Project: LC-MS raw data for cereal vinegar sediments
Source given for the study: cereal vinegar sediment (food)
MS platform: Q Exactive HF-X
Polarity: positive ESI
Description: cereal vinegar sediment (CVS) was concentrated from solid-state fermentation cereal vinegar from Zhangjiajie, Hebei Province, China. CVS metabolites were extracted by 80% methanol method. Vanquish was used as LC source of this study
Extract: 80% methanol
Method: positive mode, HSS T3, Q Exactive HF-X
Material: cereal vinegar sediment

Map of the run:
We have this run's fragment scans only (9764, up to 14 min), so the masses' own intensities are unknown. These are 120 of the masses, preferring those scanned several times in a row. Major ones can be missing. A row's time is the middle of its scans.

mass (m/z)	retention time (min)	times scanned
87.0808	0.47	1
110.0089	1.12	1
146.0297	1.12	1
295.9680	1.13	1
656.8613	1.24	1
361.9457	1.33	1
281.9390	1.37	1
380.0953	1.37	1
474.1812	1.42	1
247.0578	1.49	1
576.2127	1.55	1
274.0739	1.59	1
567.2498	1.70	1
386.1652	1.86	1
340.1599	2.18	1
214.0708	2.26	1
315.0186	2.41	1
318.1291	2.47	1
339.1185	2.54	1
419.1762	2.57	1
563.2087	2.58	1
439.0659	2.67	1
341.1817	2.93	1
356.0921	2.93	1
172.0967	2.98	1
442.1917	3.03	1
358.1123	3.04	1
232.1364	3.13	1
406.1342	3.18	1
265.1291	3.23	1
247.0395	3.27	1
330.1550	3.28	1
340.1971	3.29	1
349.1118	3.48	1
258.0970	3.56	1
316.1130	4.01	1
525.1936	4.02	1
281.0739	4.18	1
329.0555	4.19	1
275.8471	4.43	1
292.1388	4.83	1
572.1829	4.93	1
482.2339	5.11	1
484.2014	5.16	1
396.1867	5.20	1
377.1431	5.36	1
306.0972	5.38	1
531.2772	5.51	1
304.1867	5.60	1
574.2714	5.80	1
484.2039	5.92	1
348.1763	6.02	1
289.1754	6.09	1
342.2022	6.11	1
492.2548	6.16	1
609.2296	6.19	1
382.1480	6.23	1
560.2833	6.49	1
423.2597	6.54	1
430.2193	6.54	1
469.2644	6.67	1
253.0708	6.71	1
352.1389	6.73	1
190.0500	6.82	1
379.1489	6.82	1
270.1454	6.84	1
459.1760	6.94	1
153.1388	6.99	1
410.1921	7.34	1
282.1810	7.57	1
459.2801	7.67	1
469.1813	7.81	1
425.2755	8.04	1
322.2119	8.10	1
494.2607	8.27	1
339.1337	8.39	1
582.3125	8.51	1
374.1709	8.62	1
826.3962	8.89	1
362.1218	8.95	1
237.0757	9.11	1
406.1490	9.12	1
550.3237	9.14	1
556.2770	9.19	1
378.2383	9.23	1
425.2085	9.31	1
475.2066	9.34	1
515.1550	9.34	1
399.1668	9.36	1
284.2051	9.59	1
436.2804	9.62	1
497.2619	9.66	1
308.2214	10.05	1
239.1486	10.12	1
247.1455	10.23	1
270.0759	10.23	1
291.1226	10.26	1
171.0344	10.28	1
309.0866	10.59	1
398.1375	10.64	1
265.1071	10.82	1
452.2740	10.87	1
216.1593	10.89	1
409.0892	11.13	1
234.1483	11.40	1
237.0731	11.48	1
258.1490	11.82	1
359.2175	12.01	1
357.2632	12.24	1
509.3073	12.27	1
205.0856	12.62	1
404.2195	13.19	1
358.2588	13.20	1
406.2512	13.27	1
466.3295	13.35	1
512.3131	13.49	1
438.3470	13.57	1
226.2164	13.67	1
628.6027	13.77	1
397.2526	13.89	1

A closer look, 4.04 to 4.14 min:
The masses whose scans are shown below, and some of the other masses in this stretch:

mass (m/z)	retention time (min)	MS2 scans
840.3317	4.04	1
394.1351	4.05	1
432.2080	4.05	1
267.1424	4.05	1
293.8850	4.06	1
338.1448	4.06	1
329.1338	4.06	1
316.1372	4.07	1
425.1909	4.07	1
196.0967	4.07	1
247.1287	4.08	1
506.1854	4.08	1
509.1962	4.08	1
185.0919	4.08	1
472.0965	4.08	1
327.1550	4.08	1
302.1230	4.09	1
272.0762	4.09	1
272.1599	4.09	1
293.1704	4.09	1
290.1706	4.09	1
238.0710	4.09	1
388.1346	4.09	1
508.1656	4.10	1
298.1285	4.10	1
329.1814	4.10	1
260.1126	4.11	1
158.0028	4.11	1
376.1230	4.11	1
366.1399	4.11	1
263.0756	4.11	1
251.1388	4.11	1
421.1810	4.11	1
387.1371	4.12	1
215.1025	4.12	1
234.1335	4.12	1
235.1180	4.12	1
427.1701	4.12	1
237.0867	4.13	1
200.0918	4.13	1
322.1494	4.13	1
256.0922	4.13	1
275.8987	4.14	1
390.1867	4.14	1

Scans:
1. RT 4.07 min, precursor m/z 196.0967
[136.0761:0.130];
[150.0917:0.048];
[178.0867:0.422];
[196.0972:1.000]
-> The ion is C10H14NO3+. Estimated probability 1.00.
Annotated peaks:
136.0761 C8H10NO+ (C2H4O2 lost)
150.0917 C9H12NO+ (CH2O2 lost)
178.0867 C10H12NO2+ (H2O lost)
196.0972 C10H14NO3+ (precursor)

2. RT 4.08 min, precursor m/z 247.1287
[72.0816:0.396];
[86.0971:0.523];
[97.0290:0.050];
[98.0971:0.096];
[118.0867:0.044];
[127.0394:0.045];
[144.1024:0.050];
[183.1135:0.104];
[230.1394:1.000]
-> C10H19N2O5+; most likely C10H18N2O5 as [M+H]+. No structure assigned. Estimated probability 0.94.
Annotated peaks:
72.0816 C4H10N+ (C6H9NO5 lost)
86.0971 C5H12N+ (C5H7NO5 lost)
97.0290 C5H5O2+ (C5H14N2O3 lost)
98.0971 C6H12N+ (C4H7NO5 lost)
118.0867 C5H12NO2+ (C5H7NO3 lost)
127.0394 C6H7O3+ (C4H12N2O2 lost)
144.1024 C7H14NO2+ (C3H5NO3 lost)
183.1135 C9H15N2O2+ (CH2O2 + H2O lost)

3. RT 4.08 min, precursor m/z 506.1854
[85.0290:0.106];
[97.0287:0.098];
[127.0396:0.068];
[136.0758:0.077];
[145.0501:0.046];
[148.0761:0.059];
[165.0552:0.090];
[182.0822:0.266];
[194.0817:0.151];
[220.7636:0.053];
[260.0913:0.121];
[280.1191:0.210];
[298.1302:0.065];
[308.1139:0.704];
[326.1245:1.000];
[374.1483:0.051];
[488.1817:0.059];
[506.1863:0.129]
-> C21H32NO13+; most likely C21H31NO13 as [M+H]+. No structure assigned. Estimated probability 0.99.
Annotated peaks:
85.0290 C4H5O2+
97.0287 C5H5O2+
127.0396 C6H7O3+
136.0758 C8H10NO+
145.0501 C6H9O4+
148.0761 C9H10NO+
165.0552 C9H9O3+
182.0822 C9H12NO3+
194.0817 C10H12NO3+
280.1191 C14H18NO5+
298.1302 C14H20NO6+
308.1139 C15H18NO6+ (C6H14O7 lost)
326.1245 C15H20NO7+ (C6H12O6 lost)
506.1863 C21H32NO13+ (precursor)

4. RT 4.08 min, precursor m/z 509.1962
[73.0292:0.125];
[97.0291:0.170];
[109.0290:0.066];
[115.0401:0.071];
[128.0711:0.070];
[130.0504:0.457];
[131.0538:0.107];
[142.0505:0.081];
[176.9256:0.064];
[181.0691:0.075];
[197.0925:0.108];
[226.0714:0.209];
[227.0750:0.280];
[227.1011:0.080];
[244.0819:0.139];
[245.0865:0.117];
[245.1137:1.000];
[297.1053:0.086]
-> By mass alone: 142.0505 C6H8NO3+, 130.0504 C5H8NO3+, 128.0711 C6H10NO2+, 109.0290 C6H5O2+, 97.0291 C5H5O2+, 73.0292 C3H5O2+.

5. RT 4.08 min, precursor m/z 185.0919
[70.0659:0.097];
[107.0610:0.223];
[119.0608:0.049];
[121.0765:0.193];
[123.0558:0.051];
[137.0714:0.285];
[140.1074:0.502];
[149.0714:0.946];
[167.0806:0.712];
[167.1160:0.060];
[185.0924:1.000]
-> The ion is C8H13N2O3+. Estimated probability 0.99.
Annotated peaks:
70.0659 C4H8N+ (C4H5NO3 lost)
107.0610 C6H7N2+ (C2H6O3 lost)
119.0608 C7H7N2+
121.0765 C7H9N2+ (CH2O2 + H2O lost)
123.0558 C6H7N2O+ (C2H6O2 lost)
137.0714 C7H9N2O+ (CH4O2 lost)
149.0714 C8H9N2O+ (2 H2O lost)
185.0924 C8H13N2O3+ (precursor)

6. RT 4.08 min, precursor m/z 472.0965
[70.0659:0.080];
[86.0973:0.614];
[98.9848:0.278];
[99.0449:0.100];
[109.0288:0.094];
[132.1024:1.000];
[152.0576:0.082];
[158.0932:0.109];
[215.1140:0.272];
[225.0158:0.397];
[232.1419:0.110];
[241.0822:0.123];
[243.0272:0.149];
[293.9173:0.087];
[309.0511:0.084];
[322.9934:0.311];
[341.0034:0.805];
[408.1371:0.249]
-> By mass alone: 158.0932 C6H12N3O2+, 132.1024 C6H14NO2+, 109.0288 C6H5O2+, 99.0449 C5H7O2+, 86.0973 C5H12N+, 70.0659 C4H8N+. Possible markers: 86.0973 (leucine or isoleucine immonium).

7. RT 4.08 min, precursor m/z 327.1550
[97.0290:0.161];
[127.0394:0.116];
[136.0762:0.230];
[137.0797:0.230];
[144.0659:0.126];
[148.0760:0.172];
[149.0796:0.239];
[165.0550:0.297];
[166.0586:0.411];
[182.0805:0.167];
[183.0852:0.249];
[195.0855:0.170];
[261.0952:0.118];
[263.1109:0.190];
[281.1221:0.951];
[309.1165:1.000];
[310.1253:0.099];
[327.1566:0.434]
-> By mass alone: 144.0659 C6H10NO3+, 136.0762 C8H10NO+, 127.0394 C6H7O3+, 97.0290 C5H5O2+. Possible markers: 136.0762 (tyrosine immonium).

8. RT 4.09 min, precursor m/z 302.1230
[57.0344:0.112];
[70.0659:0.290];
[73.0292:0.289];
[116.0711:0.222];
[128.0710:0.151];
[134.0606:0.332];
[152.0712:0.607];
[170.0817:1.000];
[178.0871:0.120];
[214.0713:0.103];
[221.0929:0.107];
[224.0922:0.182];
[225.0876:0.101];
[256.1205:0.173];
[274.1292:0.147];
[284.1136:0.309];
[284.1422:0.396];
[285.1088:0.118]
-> Losses from the precursor: H2O to 284.1136, CO to 274.1292, C5H8O4 to 170.0817. By mass alone: 170.0817 C8H12NO3+, 152.0712 C8H10NO2+, 128.0710 C6H10NO2+, 116.0711 C5H10NO2+, 73.0292 C3H5O2+, 70.0659 C4H8N+. Possible markers: 70.0659 (proline immonium).

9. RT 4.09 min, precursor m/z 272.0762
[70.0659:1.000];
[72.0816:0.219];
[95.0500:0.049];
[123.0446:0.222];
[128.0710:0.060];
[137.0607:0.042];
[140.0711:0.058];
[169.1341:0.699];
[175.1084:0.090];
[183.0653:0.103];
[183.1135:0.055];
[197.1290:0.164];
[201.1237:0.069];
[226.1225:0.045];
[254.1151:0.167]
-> By mass alone: 140.0711 C7H10NO2+, 128.0710 C6H10NO2+, 123.0446 C7H7O2+, 72.0816 C4H10N+, 70.0659 C4H8N+. Possible markers: 70.0659 (proline immonium).

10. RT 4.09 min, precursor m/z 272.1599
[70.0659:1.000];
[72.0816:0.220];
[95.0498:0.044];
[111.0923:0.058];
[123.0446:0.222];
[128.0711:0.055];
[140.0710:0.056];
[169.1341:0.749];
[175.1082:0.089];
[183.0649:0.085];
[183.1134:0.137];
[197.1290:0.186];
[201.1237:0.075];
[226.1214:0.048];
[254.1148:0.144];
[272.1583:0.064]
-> Losses from the precursor: C2H5NO2 to 197.1290. Candidate ion formulas, none certain: C12H22N3O4+, score 0.59. If right, neutral C12H21N3O4, [M+H]+. Assuming C12H22N3O4+: fragment formulas: 201.1237 C9H17N2O3+, 197.1290 C10H17N2O2+, 183.1134 C9H15N2O2+, 175.1082 C7H15N2O3+, 169.1341 C9H17N2O+, 140.0710 C7H10NO2+, 128.0711 C6H10NO2+, 123.0446 C7H7O2+, 111.0923 C6H11N2+, 95.0498 C6H7O+, 72.0816 C4H10N+, 70.0659 C4H8N+.

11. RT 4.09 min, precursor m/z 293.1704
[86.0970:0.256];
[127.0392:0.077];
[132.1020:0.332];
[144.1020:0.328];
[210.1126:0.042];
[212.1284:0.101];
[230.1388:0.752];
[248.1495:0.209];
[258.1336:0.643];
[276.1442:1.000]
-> The ion is C12H25N2O6+. Estimated probability 0.99. Likely class: Carboxylic acids and derivatives.
Annotated peaks:
86.0970 C5H12N+
127.0392 C6H7O3+
132.1020 C6H14NO2+ (C6H11NO4 lost)
144.1020 C7H14NO2+ (C5H11NO4 lost)
210.1126 C11H16NO3+
212.1284 C11H18NO3+
230.1388 C11H20NO4+ (CH5NO2 lost)
248.1495 C11H22NO5+ (CH3NO lost)

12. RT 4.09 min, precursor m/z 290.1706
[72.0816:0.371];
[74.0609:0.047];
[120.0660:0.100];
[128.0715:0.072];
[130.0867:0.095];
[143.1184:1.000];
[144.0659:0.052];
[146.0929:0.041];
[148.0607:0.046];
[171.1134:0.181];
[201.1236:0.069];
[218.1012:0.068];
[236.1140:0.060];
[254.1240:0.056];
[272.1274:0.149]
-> C12H24N3O5+; most likely C12H23N3O5 as [M+H]+. No structure assigned. Estimated probability 0.99.
Annotated peaks:
72.0816 C4H10N+
74.0609 C3H8NO+
120.0660 C4H10NO3+ (C8H14N2O2 lost)
128.0715 C6H10NO2+ (C6H14N2O3 lost)
130.0867 C6H12NO2+ (C6H12N2O3 lost)
143.1184 C7H15N2O+ (C5H9NO4 lost)
144.0659 C6H10NO3+ (C6H14N2O2 lost)
146.0929 C5H12N3O2+ (C7H12O3 lost)
148.0607 C5H10NO4+ (C7H14N2O lost)
171.1134 C8H15N2O2+ (C4H9NO3 lost)
201.1236 C9H17N2O3+ (C3H7NO2 lost)

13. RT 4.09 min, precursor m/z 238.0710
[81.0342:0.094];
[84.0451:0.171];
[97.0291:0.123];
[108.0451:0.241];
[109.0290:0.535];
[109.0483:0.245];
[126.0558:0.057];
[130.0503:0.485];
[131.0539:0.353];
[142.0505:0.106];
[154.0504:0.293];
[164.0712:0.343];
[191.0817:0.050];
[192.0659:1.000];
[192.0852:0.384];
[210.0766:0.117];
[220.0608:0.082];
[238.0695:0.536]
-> The ion is C11H12NO5+. Estimated probability 1.00. Likely class: Carboxylic acids and derivatives.
Annotated peaks:
81.0342 C5H5O+ (C6H7NO4 lost)
84.0451 C4H6NO+ (C7H6O4 lost)
97.0291 C5H5O2+ (C6H7NO3 lost)
108.0451 C6H6NO+ (C5H6O4 lost)
109.0290 C6H5O2+ (C5H7NO3 lost)
126.0558 C6H8NO2+ (C5H4O3 lost)
130.0503 C5H8NO3+ (C6H4O2 lost)
142.0505 C6H8NO3+ (C5H4O2 lost)
154.0504 C7H8NO3+ (C4H4O2 lost)
164.0712 C9H10NO2+ (C2H2O3 lost)
192.0659 C10H10NO3+ (CH2O2 lost)
210.0766 C10H12NO4+ (CO lost)
220.0608 C11H10NO4+ (H2O lost)
238.0695 C11H12NO5+ (precursor)

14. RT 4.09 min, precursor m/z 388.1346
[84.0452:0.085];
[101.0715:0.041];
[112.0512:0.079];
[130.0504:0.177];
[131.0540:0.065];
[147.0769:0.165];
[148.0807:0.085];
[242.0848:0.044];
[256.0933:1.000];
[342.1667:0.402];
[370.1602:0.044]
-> Losses from the precursor: C5H8O4 to 256.0933. By mass alone: 147.0769 C5H11N2O3+, 130.0504 C5H8NO3+, 112.0512 C4H6N3O+, 84.0452 C4H6NO+.

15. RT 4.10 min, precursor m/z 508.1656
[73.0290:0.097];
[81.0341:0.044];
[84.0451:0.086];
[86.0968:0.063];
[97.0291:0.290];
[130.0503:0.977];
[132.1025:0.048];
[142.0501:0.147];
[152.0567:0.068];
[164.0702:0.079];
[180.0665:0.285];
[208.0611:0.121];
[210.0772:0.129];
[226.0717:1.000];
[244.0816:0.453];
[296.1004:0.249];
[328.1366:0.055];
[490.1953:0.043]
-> Best ion formula, uncertain: C20H30NO14+. Estimated probability 0.55.
Annotated peaks:
73.0290 C3H5O2+
81.0341 C5H5O+
84.0451 C4H6NO+
86.0968 C5H12N+
97.0291 C5H5O2+
130.0503 C5H8NO3+
132.1025 C6H14NO2+
142.0501 C6H8NO3+
152.0567 C4H10NO5+
180.0665 C9H10NO3+
208.0611 C10H10NO4+
210.0772 C10H12NO4+
226.0717 C10H12NO5+

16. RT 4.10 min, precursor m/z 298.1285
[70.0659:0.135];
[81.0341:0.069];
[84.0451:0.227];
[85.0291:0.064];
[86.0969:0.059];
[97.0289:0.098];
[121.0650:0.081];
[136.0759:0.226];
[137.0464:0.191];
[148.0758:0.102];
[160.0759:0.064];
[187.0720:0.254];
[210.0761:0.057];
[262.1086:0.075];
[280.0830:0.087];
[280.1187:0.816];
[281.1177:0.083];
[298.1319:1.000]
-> Losses from the precursor: H2O to 280.1187, C6H10O5 to 136.0759. By mass alone: 137.0464 C5H5N4O+, 136.0759 C8H10NO+, 121.0650 C8H9O+, 97.0289 C5H5O2+, 86.0969 C5H12N+, 85.0291 C4H5O2+, 84.0451 C4H6NO+, 81.0341 C5H5O+, 70.0659 C4H8N+. Possible markers: 136.0759 (tyrosine immonium), 84.0451 (glutamate or glutamine fragment), 70.0659 (proline immonium).

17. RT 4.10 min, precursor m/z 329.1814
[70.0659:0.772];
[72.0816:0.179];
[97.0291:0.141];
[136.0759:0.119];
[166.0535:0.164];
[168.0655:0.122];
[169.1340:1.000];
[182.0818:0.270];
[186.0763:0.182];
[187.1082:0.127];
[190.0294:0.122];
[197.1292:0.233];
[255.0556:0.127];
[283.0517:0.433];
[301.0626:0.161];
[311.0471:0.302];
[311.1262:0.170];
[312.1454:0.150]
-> By mass alone: 169.1340 C9H17N2O+, 136.0759 C8H10NO+, 97.0291 C5H5O2+, 72.0816 C4H10N+, 70.0659 C4H8N+. Possible markers: 70.0659 (proline immonium).

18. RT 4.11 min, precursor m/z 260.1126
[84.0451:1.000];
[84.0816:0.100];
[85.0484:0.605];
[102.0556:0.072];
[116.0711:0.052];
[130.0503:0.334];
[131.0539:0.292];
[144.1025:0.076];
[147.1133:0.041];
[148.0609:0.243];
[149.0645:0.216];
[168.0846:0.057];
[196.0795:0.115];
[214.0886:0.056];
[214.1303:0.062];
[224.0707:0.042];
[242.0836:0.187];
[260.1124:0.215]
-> C11H18NO6+; most likely C11H17NO6 as [M+H]+. No structure assigned. Estimated probability 0.97. Likely class: Carboxylic acids and derivatives.
Annotated peaks:
84.0451 C4H6NO+ (C7H12O5 lost)
84.0816 C5H10N+ (C6H8O6 lost)
102.0556 C4H8NO2+ (C7H10O4 lost)
116.0711 C5H10NO2+ (C6H8O4 lost)
130.0503 C5H8NO3+ (C6H10O3 lost)
144.1025 C7H14NO2+ (C4H4O4 lost)
148.0609 C5H10NO4+ (C6H8O2 lost)
260.1124 C11H18NO6+ (precursor)

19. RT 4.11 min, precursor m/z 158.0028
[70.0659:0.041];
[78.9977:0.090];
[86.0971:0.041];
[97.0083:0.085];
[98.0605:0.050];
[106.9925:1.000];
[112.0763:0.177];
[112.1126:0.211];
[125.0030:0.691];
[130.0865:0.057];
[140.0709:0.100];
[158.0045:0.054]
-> Not annotated.

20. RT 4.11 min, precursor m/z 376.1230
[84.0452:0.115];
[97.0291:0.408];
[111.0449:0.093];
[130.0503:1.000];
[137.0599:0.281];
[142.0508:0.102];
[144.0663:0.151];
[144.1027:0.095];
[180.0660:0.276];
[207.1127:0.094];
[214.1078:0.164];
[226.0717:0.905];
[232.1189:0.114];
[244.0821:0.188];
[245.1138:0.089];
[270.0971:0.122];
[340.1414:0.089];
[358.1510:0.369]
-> Losses from the precursor: C5H8O4 to 244.0821. Candidate ion formulas, none certain: C15H22NO10+, score 0.58. Assuming C15H22NO10+: fragment formulas: 244.0821 C10H14NO6+, 232.1189 C10H18NO5+, 226.0717 C10H12NO5+, 214.1078 C10H16NO4+, 180.0660 C9H10NO3+, 137.0599 C8H9O2+, 111.0449 C6H7O2+, 97.0291 C5H5O2+.

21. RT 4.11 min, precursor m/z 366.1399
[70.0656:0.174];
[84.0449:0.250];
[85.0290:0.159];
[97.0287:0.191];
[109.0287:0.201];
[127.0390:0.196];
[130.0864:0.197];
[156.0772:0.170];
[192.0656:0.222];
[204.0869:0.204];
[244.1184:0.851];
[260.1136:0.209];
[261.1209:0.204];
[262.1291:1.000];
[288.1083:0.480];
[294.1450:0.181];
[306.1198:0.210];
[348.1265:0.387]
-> Best ion formula, uncertain: C14H24NO10+. May be an in-source fragment. Estimated probability 0.54.
Annotated peaks:
70.0656 C4H8N+
84.0449 C4H6NO+
85.0290 C4H5O2+
97.0287 C5H5O2+
109.0287 C6H5O2+
127.0390 C6H7O3+
130.0864 C6H12NO2+
192.0656 C10H10NO3+
204.0869 C8H14NO5+ (C6H10O5 lost)
244.1184 C11H18NO5+ (C3H6O5 lost)
260.1136 C11H18NO6+ (C3H6O4 lost)
262.1291 C11H20NO6+ (C3H4O4 lost)
288.1083 C12H18NO7+ (C2H6O3 lost)
306.1198 C12H20NO8+ (C2H4O2 lost)

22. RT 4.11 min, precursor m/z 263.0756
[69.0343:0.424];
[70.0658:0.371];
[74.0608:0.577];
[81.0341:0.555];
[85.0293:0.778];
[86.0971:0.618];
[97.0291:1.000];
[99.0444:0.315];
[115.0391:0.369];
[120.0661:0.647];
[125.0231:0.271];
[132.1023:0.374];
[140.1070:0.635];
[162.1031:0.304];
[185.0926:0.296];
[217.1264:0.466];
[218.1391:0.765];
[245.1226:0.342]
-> By mass alone: 120.0661 C4H10NO3+, 115.0391 C5H7O3+, 99.0444 C5H7O2+, 97.0291 C5H5O2+, 85.0293 C4H5O2+, 81.0341 C5H5O+, 74.0608 C3H8NO+, 70.0658 C4H8N+, 69.0343 C4H5O+. Possible markers: 70.0658 (proline immonium).

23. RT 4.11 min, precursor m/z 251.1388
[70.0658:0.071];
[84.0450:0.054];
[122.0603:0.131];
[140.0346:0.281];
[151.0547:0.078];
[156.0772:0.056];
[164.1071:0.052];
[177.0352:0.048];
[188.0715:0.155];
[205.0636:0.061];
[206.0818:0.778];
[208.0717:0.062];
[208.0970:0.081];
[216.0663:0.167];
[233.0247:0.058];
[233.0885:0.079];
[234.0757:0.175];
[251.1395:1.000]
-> Best ion formula, uncertain: C13H19N2O3+. Estimated probability 0.72.
Annotated peaks:
70.0658 C4H8N+ (C9H11NO3 lost)
84.0450 C4H6NO+ (C9H13NO2 lost)
122.0603 C7H8NO+ (C6H11NO2 lost)
140.0346 C6H6NO3+ (C7H13N lost)
151.0547 C12H7+
164.1071 C10H14NO+ (C3H5NO2 lost)
188.0715 C11H10NO2+
206.0818 C11H12NO3+ (C2H7N lost)
208.0970 C11H14NO3+ (C2H5N lost)
251.1395 C13H19N2O3+ (precursor)

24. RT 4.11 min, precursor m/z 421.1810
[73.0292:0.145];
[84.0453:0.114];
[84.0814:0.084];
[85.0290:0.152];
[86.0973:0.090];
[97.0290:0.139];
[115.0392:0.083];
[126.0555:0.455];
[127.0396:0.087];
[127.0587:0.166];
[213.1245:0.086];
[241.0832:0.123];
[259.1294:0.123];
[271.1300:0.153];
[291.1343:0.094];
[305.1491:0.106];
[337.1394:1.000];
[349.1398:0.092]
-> C17H29N2O10+; most likely C17H28N2O10 as [M+H]+. No structure assigned. Estimated probability 0.81.
Annotated peaks:
73.0292 C3H5O2+
84.0453 C4H6NO+
84.0814 C5H10N+
85.0290 C4H5O2+
86.0973 C5H12N+
97.0290 C5H5O2+
115.0392 C5H7O3+
126.0555 C6H8NO2+
127.0396 C6H7O3+
213.1245 C10H17N2O3+
241.0832 C10H13N2O5+ (C7H16O5 lost)
259.1294 C11H19N2O5+ (C6H10O5 lost)
271.1300 C12H19N2O5+ (C5H10O5 lost)
291.1343 C15H19N2O4+
349.1398 C17H21N2O6+

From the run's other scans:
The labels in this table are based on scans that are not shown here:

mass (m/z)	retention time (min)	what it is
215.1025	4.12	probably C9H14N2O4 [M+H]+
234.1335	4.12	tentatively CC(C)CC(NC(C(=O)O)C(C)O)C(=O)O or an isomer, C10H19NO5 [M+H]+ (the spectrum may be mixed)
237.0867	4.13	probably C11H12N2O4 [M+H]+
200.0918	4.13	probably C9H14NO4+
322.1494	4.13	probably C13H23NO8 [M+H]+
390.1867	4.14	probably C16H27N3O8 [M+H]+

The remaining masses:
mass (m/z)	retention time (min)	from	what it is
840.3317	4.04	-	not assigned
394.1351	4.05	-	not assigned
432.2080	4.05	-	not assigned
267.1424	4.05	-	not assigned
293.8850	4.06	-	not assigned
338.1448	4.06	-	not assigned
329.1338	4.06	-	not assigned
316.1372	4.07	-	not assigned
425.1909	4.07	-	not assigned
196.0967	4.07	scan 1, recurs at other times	C10H14NO3+ (perhaps background, or a peak's tail)
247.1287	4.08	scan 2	probably C10H18N2O5 [M+H]+
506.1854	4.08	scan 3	probably C21H31NO13 [M+H]+
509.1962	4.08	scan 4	not assigned
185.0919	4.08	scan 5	C8H13N2O3+
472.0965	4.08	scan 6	not assigned
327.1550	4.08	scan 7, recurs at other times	not assigned (perhaps background, or a peak's tail)
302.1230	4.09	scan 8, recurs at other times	not assigned (perhaps background, or a peak's tail)
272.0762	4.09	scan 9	not assigned
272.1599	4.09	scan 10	not assigned
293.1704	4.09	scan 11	C12H25N2O6+
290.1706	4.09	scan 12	probably C12H23N3O5 [M+H]+
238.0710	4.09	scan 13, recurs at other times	C11H12NO5+ (perhaps background, or a peak's tail)
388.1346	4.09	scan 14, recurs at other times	not assigned (perhaps background, or a peak's tail)
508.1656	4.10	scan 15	tentatively C20H30NO14+
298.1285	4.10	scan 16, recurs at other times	not assigned (perhaps background, or a peak's tail)
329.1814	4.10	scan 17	not assigned
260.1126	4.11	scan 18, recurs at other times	probably C11H17NO6 [M+H]+ (perhaps background, or a peak's tail)
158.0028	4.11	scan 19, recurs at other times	not assigned (perhaps background, or a peak's tail)
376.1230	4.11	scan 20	not assigned
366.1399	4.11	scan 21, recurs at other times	tentatively C14H24NO10+ (perhaps background, or a peak's tail)
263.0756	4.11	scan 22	not assigned
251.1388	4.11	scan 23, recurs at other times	tentatively C13H19N2O3+ (perhaps background, or a peak's tail)
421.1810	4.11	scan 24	probably C17H28N2O10 [M+H]+
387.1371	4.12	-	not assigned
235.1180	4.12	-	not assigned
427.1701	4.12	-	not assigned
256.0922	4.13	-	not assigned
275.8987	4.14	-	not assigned